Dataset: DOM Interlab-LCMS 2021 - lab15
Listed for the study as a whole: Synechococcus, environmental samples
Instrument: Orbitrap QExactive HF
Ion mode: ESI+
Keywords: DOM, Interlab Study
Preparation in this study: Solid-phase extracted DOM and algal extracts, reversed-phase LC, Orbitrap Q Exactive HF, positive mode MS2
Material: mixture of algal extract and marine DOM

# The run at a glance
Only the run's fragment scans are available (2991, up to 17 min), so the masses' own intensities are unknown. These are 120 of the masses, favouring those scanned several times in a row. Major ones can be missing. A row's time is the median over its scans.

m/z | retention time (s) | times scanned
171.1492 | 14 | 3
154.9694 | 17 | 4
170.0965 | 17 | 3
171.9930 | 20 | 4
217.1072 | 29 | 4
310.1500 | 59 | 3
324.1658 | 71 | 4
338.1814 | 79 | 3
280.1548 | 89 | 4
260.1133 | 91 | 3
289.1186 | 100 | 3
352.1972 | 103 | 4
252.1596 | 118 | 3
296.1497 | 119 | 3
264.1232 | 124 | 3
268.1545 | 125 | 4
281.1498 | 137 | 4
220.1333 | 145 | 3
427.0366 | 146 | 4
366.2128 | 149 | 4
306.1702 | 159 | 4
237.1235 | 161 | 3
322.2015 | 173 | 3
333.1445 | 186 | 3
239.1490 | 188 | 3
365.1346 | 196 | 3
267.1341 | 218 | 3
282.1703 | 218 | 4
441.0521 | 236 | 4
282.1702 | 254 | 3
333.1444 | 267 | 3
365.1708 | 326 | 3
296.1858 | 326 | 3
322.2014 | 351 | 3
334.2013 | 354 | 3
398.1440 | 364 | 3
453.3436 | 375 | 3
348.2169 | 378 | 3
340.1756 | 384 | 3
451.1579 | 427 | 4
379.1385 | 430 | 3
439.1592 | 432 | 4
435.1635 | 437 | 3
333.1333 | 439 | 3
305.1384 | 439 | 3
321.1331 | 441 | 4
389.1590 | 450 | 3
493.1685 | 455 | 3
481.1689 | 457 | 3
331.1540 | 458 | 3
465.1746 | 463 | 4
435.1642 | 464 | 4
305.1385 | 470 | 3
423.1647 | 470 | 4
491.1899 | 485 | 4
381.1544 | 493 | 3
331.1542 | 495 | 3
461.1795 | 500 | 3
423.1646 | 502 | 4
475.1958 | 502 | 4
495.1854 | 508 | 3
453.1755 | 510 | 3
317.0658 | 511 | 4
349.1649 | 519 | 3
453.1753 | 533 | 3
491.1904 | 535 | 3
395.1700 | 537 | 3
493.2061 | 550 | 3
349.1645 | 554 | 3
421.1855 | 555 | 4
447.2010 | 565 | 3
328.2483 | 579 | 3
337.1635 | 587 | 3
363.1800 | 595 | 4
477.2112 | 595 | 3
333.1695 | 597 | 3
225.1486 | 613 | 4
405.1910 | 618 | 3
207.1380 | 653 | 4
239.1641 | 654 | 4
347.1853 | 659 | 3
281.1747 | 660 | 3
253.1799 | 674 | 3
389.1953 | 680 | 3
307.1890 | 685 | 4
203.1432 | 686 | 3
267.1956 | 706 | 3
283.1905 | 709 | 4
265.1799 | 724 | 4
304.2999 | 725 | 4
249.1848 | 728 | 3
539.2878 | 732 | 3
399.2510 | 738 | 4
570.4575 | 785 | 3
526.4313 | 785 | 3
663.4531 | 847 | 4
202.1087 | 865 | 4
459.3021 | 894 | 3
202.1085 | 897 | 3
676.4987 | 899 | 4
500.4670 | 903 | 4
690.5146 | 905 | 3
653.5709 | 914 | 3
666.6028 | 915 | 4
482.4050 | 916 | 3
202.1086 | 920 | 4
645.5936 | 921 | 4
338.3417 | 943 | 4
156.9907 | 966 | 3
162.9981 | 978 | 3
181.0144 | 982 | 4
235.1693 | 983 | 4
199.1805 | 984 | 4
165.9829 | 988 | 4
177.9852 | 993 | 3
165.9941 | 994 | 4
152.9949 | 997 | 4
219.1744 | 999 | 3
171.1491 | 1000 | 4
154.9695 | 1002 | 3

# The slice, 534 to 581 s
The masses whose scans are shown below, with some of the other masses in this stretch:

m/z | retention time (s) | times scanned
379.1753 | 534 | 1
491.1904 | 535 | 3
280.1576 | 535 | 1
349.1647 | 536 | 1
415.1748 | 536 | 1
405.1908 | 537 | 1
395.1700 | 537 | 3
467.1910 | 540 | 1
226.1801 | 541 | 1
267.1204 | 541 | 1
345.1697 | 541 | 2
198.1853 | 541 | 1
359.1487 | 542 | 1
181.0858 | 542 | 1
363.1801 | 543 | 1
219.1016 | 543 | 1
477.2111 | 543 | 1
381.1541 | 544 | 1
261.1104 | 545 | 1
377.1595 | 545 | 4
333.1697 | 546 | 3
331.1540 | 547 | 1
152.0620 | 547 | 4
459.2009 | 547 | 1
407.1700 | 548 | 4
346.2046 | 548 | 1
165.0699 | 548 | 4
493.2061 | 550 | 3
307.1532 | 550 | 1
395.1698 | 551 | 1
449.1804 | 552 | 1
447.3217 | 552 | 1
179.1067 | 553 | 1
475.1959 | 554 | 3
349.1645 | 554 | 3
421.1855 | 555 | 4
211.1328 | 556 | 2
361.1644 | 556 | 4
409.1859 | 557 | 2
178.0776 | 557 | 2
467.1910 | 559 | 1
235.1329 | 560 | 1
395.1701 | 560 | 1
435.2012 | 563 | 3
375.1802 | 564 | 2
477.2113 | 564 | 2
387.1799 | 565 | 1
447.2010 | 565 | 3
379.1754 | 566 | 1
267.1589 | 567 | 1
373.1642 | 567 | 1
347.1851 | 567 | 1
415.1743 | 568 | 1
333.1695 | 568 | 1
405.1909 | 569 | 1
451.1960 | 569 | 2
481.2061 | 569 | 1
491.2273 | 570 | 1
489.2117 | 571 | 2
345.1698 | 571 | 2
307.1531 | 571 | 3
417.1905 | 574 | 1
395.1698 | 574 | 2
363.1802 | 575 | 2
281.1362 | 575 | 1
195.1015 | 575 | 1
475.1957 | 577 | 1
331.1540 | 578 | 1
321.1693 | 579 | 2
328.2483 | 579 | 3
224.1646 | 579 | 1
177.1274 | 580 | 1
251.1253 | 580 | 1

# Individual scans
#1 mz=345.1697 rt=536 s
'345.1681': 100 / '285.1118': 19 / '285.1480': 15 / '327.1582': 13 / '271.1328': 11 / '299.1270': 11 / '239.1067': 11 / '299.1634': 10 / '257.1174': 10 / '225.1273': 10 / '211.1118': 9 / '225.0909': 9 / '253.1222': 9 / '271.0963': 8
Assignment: Formula: undetermined. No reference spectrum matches.

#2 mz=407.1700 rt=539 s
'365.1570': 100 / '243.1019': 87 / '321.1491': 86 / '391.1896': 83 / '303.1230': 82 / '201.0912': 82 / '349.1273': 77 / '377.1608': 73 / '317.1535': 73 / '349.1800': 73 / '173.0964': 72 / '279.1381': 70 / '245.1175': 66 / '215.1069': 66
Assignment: C21H27O8+; most likely C21H26O8 as [M+H]+. No structure assigned. Estimated probability 0.77.
Peak formulas, by exact mass: m/z 173.0964 C12H13O+; m/z 201.0912 C13H13O2+; m/z 215.1069 C14H15O2+; m/z 243.1019 C15H15O3+; m/z 245.1175 C15H17O3+; m/z 279.1381 C19H19O2+; m/z 303.1230 C17H19O5+; m/z 377.1608 C20H25O7+ loss of CH2O

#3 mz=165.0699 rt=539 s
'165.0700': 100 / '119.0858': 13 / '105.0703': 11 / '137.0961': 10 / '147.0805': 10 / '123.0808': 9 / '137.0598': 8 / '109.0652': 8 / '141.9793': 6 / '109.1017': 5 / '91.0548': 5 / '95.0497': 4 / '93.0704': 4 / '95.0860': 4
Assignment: By mass alone: 91.0548 C7H7+. Possible markers: 91.0548 (benzyl or tropylium). Formula: undetermined. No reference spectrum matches.

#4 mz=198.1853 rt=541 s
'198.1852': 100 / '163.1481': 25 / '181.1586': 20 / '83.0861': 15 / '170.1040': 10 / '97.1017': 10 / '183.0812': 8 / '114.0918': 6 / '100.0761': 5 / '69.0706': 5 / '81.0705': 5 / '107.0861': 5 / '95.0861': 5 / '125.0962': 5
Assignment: Ion formula C12H24NO+; adduct and structure open. Estimated probability 1.00.
Peak formulas, by exact mass: m/z 69.0706 C5H9+; m/z 81.0705 C6H9+; m/z 83.0861 C6H11+; m/z 95.0861 C7H11+; m/z 97.1017 C7H13+; m/z 100.0761 C5H10NO+ loss of C7H14; m/z 107.0861 C8H11+; m/z 114.0918 C6H12NO+ loss of C6H12; m/z 125.0962 C8H13O+ loss of C4H11N; m/z 163.1481 C12H19+ loss of H2O + NH3; m/z 181.1586 C12H21O+ loss of NH3; m/z 198.1852 C12H24NO+ (precursor)

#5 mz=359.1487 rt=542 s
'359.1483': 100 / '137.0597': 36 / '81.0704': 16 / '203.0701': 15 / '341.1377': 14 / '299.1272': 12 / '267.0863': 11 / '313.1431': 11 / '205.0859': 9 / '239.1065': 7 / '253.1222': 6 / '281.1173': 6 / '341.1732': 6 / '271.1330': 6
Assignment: Ion formula C20H23O6+; adduct and structure open. Estimated probability 1.00.
Peak formulas, by exact mass: m/z 81.0704 C6H9+; m/z 137.0597 C8H9O2+; m/z 203.0701 C12H11O3+; m/z 205.0859 C12H13O3+; m/z 239.1065 C16H15O2+; m/z 253.1222 C17H17O2+; m/z 267.0863 C13H15O6+ loss of C7H8; m/z 271.1330 C17H19O3+ loss of C3H4O3; m/z 281.1173 C18H17O3+ loss of C2H6O3; m/z 359.1483 C20H23O6+ (precursor)

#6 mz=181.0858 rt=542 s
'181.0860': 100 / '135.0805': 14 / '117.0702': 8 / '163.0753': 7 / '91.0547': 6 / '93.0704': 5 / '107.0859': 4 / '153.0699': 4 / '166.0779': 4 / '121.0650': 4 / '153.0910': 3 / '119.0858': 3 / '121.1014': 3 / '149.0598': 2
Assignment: Ion formula C10H13O3+; adduct and structure open. Estimated probability 1.00.
Peak formulas, by exact mass: m/z 91.0547 C7H7+ loss of C3H6O3; m/z 93.0704 C7H9+ loss of C3H4O3; m/z 107.0859 C8H11+ loss of C2H2O3; m/z 117.0702 C9H9+ loss of CH2O2 + H2O; m/z 119.0858 C9H11+ loss of CH2O3; m/z 121.0650 C8H9O+ loss of C2H4O2; m/z 135.0805 C9H11O+ loss of CH2O2; m/z 149.0598 C9H9O2+ loss of CH4O; m/z 153.0910 C9H13O2+ loss of CO; m/z 163.0753 C10H11O2+ loss of H2O; m/z 181.0860 C10H13O3+ (precursor)

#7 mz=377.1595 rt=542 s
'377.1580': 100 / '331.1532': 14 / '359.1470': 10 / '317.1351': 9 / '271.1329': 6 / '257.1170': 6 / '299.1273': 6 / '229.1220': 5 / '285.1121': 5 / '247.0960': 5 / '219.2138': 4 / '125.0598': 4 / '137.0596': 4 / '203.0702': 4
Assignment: By mass alone: 125.0598 C7H9O2+. Formula: undetermined. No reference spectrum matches.

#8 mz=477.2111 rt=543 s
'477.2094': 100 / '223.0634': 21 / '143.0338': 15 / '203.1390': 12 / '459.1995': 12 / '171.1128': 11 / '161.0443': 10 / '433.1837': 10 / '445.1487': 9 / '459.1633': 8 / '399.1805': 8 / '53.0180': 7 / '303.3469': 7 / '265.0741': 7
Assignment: Candidate ion formulas, none certain: C24H30N4NaO5+, score 0.09. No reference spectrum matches.

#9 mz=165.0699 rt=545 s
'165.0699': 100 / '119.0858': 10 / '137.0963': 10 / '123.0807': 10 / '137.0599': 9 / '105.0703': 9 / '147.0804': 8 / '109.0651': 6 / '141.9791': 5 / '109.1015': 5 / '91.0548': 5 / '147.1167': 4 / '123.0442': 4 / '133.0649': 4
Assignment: By mass alone: 91.0548 C7H7+. Possible markers: 91.0548 (benzyl or tropylium). Formula: undetermined. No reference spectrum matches.

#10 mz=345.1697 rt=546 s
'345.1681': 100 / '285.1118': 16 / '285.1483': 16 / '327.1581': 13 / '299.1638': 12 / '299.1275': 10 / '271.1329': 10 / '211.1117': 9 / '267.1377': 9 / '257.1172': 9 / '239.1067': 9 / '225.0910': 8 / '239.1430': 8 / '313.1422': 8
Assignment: Formula: undetermined. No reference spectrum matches.

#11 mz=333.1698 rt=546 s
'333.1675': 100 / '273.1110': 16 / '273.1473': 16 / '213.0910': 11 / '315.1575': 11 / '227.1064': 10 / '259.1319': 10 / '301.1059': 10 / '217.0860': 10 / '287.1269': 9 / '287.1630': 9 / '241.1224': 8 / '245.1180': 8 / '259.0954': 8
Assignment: Formula: undetermined. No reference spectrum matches.

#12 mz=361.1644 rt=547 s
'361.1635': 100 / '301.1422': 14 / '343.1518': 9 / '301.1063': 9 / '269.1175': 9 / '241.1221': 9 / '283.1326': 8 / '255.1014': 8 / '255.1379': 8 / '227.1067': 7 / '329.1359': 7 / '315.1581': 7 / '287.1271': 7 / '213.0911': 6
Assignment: Formula: undetermined. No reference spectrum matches.

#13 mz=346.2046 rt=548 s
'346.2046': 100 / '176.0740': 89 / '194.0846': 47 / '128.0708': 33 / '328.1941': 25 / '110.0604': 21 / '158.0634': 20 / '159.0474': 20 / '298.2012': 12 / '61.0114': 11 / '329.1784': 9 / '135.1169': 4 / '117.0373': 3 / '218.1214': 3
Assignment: Ion formula probably C17H32NO4S+. Estimated probability 0.87.
Peak formulas, by exact mass: m/z 61.0114 C2H5S+; m/z 110.0604 C6H8NO+; m/z 128.0708 C6H10NO2+; m/z 135.1169 C10H15+; m/z 158.0634 C7H12NOS+; m/z 159.0474 C7H11O2S+; m/z 176.0740 C7H14NO2S+; m/z 194.0846 C7H16NO3S+; m/z 298.2012 C16H28NO4+ loss of CH4S; m/z 328.1941 C17H30NO3S+ loss of H2O; m/z 329.1784 C17H29O4S+ loss of NH3; m/z 346.2046 C17H32NO4S+ (precursor)

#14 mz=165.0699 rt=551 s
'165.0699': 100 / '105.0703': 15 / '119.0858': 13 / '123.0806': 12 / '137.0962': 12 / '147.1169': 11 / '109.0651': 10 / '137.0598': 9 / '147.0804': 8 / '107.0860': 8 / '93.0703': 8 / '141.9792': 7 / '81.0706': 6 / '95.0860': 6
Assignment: Formula: undetermined. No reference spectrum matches.

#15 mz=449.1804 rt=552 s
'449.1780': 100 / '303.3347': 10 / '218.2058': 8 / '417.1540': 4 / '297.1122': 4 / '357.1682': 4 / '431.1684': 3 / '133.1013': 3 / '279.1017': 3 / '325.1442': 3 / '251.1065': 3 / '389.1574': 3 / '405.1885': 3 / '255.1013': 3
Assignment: By mass alone: 133.1013 C10H13+. Formula: undetermined. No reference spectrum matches.

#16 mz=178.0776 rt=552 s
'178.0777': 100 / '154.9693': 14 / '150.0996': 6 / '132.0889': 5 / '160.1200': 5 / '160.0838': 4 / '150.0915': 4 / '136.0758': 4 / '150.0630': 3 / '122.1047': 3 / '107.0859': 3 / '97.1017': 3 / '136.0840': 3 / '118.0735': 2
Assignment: Formula: undetermined. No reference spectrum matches.

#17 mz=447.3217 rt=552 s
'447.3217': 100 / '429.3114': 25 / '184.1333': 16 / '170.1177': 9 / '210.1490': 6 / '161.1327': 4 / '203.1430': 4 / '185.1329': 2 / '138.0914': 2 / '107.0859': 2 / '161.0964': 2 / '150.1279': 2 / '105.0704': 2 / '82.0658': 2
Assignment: Ion formula C26H43N2O4+; adduct and structure open. Estimated probability 1.00.
Peak formulas, by exact mass: m/z 82.0658 C5H8N+; m/z 105.0704 C8H9+; m/z 107.0859 C8H11+; m/z 138.0914 C8H12NO+; m/z 150.1279 C10H16N+; m/z 161.0964 C11H13O+; m/z 161.1327 C12H17+; m/z 170.1177 C9H16NO2+; m/z 184.1333 C10H18NO2+; m/z 185.1329 C14H17+; m/z 203.1430 C14H19O+; m/z 210.1490 C12H20NO2+; m/z 429.3114 C26H41N2O3+ loss of H2O; m/z 447.3217 C26H43N2O4+ (precursor)

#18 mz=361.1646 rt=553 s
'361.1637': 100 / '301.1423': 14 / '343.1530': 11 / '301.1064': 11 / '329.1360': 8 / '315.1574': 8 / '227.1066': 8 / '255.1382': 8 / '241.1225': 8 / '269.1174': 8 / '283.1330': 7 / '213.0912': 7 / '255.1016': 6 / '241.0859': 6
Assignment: C20H25O6+; most likely C20H24O6 as [M+H]+. No structure assigned. Estimated probability 0.89.
Peak formulas, by exact mass: m/z 213.0912 C14H13O2+; m/z 227.1066 C15H15O2+; m/z 241.0859 C15H13O3+; m/z 241.1225 C16H17O2+; m/z 255.1016 C16H15O3+; m/z 255.1382 C17H19O2+; m/z 269.1174 C17H17O3+ loss of C3H8O3; m/z 283.1330 C18H19O3+ loss of C2H6O3; m/z 361.1637 C20H25O6+ (precursor)

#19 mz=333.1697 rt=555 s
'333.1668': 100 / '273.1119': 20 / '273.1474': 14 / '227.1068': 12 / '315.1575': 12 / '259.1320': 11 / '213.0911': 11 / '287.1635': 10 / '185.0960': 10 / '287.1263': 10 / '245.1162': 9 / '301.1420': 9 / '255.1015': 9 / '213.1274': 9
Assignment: Formula: undetermined. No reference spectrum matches.

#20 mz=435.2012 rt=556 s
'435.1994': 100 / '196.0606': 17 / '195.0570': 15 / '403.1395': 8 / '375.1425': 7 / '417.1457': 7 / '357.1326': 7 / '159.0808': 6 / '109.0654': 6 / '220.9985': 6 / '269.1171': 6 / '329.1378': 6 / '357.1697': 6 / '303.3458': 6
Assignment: By mass alone: 109.0654 C7H9O+. Formula: undetermined. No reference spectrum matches.

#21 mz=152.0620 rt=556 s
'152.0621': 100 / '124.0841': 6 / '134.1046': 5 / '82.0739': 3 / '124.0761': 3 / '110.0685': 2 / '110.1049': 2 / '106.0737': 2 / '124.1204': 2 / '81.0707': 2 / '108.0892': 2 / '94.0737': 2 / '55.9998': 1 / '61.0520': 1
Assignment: Formula: undetermined. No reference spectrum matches.

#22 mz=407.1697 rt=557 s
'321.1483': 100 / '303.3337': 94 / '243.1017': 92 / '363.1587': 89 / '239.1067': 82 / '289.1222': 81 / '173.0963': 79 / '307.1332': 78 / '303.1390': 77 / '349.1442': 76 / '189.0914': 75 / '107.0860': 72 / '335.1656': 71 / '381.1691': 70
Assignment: C21H27O8+; most likely C21H26O8 as [M+H]+. No structure assigned. Estimated probability 0.74.
Peak formulas, by exact mass: m/z 107.0860 C8H11+; m/z 173.0963 C12H13O+; m/z 189.0914 C12H13O2+; m/z 239.1067 C16H15O2+; m/z 243.1017 C15H15O3+; m/z 289.1222 C20H17O2+; m/z 307.1332 C20H19O3+
Chance of each structure for C21H26O8 [M+H]+: C=C(C)C(=O)OC1CC(C)C2(O)CCC(C)(C=C3OC(=O)C(COC(C)=O)=C31)O2: 12%; C=C(C)C(=O)OC1CC2(C)OC2CCC(C)(O)C=C2OC(=O)C(COC(C)=O)=C21: 3%; not listed: 85%

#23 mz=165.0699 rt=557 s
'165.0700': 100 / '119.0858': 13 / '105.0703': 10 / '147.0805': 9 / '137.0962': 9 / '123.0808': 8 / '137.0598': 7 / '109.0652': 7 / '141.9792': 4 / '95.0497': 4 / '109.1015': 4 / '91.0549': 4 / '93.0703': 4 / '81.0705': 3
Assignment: By mass alone: 91.0549 C7H7+. Possible markers: 91.0549 (benzyl or tropylium). Formula: undetermined. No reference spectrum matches.

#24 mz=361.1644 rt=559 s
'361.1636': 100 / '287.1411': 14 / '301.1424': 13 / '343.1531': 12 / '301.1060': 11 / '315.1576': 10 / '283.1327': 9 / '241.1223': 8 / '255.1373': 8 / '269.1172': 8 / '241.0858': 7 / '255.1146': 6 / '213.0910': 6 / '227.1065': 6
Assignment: Formula: undetermined. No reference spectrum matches.

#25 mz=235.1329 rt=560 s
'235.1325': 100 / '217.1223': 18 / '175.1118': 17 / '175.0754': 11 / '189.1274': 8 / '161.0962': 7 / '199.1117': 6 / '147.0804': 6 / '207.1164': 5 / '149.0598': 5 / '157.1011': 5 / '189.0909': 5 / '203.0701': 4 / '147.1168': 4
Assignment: Ion formula C14H19O3+; adduct and structure open. Estimated probability 1.00.
Peak formulas, by exact mass: m/z 147.0804 C10H11O+ loss of C4H8O2; m/z 147.1168 C11H15+ loss of C3H4O3; m/z 149.0598 C9H9O2+ loss of C5H10O; m/z 157.1011 C12H13+ loss of C2H6O3; m/z 161.0962 C11H13O+ loss of C3H6O2; m/z 175.0754 C11H11O2+ loss of C3H8O; m/z 175.1118 C12H15O+ loss of C2H4O2; m/z 189.0909 C12H13O2+ loss of C2H6O; m/z 189.1274 C13H17O+ loss of CH2O2; m/z 199.1117 C14H15O+ loss of 2 H2O; m/z 217.1223 C14H17O2+ loss of H2O; m/z 235.1325 C14H19O3+ (precursor)

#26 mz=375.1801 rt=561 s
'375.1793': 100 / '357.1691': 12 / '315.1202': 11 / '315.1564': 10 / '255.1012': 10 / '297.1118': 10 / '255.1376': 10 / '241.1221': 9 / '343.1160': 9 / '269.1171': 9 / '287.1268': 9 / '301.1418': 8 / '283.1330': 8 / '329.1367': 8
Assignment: C21H27O6+; most likely C21H26O6 as [M+H]+. No structure assigned.

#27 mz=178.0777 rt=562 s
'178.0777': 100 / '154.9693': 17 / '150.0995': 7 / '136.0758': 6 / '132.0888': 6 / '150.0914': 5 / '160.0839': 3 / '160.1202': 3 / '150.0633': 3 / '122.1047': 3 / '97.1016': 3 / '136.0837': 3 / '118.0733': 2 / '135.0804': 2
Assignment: Formula: undetermined. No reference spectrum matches.

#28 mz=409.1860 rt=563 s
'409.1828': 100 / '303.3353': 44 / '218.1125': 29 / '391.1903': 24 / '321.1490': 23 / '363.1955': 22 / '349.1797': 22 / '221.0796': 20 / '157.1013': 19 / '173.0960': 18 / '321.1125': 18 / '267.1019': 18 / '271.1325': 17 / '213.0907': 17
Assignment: Ion formula probably C21H29O8+. This ion alone may not settle the call.

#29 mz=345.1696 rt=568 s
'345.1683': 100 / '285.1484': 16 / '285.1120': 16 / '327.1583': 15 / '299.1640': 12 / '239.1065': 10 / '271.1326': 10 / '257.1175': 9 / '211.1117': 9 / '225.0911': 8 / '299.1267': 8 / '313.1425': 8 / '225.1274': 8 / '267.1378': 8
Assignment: Precursor loses CH2O2 to 299.1640, C2H4O2 to 285.1484. Formula: undetermined. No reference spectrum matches.

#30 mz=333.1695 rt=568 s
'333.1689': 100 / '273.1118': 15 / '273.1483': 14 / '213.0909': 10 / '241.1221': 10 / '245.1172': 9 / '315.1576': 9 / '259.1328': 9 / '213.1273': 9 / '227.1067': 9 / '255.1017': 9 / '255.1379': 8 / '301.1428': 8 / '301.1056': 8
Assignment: Ion formula C19H25O5+; adduct and structure open. Estimated probability 1.00.
Peak formulas, by exact mass: m/z 213.0909 C14H13O2+; m/z 213.1273 C15H17O+; m/z 227.1067 C15H15O2+; m/z 245.1172 C15H17O3+ loss of C4H8O2; m/z 255.1017 C16H15O3+; m/z 255.1379 C17H19O2+ loss of C2H6O3; m/z 259.1328 C16H19O3+ loss of C3H6O2; m/z 333.1689 C19H25O5+ (precursor)

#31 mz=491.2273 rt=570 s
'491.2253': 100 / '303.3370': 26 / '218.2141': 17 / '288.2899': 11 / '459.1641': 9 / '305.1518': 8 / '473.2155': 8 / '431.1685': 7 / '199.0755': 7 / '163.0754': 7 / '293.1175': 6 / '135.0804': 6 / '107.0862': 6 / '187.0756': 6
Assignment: Ion formula probably C26H35O9+. Estimated probability 0.57.
Peak formulas, by exact mass: m/z 107.0862 C8H11+; m/z 135.0804 C9H11O+; m/z 163.0754 C10H11O2+; m/z 187.0756 C12H11O2+; m/z 199.0755 C13H11O2+; m/z 491.2253 C26H35O9+ (precursor)

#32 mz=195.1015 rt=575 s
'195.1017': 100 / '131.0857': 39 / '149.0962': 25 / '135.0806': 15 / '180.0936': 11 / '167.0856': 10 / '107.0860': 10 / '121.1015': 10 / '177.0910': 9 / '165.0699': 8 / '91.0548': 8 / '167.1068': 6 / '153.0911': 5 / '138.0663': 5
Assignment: Ion formula C11H15O3+; adduct and structure open. Estimated probability 1.00.
Peak formulas, by exact mass: m/z 91.0548 C7H7+; m/z 107.0860 C8H11+ loss of C3H4O3; m/z 121.1015 C9H13+ loss of C2H2O3; m/z 131.0857 C10H11+ loss of CH2O2 + H2O; m/z 135.0806 C9H11O+ loss of C2H4O2; m/z 149.0962 C10H13O+ loss of CH2O2; m/z 153.0911 C9H13O2+ loss of C2H2O; m/z 167.1068 C10H15O2+ loss of CO; m/z 177.0910 C11H13O2+ loss of H2O; m/z 195.1017 C11H15O3+ (precursor)

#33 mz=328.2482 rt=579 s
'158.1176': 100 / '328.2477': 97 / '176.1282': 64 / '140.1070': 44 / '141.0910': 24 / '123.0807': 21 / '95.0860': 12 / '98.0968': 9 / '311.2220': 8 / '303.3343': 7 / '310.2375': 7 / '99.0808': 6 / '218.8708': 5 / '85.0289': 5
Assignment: [M+H]+ of C18H33NO4; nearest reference CC(C)CC1NC(=O)CCCCCCCC(C)OC(=O)CC1O, or a close isomer.
Peak formulas, by exact mass: m/z 123.0807 C8H11O+; m/z 140.1070 C8H14NO+; m/z 158.1176 C8H16NO2+; m/z 176.1282 C8H18NO3+; m/z 310.2375 C18H32NO3+ loss of H2O; m/z 328.2477 C18H34NO4+ (precursor)

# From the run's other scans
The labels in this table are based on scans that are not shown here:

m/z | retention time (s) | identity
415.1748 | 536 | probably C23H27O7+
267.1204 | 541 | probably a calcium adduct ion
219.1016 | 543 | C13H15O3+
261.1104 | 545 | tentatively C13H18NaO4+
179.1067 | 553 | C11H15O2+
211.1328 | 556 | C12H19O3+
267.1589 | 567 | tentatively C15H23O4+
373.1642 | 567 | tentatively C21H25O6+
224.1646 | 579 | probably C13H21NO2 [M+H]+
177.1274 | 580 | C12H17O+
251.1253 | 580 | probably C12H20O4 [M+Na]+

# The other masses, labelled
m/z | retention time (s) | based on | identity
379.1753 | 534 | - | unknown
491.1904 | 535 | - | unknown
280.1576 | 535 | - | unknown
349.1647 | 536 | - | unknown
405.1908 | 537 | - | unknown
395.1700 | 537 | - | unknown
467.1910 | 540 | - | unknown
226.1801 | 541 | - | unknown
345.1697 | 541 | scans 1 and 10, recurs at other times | unknown (perhaps background, or a peak's tail)
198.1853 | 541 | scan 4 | C12H24NO+
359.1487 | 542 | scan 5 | C20H23O6+
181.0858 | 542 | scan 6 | C10H13O3+
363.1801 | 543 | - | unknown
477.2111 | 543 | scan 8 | unknown
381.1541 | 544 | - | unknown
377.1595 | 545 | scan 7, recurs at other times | unknown (perhaps background, or a peak's tail)
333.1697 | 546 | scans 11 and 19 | unknown
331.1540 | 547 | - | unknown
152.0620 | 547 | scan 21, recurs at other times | unknown (perhaps background, or a peak's tail)
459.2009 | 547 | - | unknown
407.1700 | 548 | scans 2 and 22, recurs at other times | probably C21H26O8 [M+H]+ (perhaps background, or a peak's tail)
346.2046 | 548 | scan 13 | tentatively C17H32NO4S+
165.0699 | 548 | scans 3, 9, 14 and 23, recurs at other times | unknown (perhaps background, or a peak's tail)
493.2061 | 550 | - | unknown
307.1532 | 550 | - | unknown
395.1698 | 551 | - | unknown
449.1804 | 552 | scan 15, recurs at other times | unknown (perhaps background, or a peak's tail)
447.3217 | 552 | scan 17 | C26H43N2O4+
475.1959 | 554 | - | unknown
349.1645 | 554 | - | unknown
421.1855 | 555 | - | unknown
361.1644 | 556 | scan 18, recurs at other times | probably C20H24O6 [M+H]+ (perhaps background, or a peak's tail)
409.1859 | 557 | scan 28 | tentatively C21H29O8+
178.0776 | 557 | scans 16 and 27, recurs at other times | unknown (perhaps background, or a peak's tail)
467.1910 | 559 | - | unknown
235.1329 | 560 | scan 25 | C14H19O3+
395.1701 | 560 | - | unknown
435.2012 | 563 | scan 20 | unknown
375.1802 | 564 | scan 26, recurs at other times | probably C21H26O6 [M+H]+ (perhaps background, or a peak's tail)
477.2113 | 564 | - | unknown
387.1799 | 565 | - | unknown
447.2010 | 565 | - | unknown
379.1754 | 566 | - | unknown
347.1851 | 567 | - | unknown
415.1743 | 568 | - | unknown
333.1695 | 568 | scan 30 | C19H25O5+
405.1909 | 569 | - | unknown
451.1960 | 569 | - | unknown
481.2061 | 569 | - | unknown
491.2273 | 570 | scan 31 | tentatively C26H35O9+
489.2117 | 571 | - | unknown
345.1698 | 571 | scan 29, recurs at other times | unknown (perhaps background, or a peak's tail)
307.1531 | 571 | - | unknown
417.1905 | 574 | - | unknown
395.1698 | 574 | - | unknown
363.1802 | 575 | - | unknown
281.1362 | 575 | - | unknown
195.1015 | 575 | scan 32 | C11H15O3+
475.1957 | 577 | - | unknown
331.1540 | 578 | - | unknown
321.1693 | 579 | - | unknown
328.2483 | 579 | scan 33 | tentatively CC(C)CC1NC(=O)CCCCCCCC(C)OC(=O)CC1O or an isomer, C18H33NO4 [M+H]+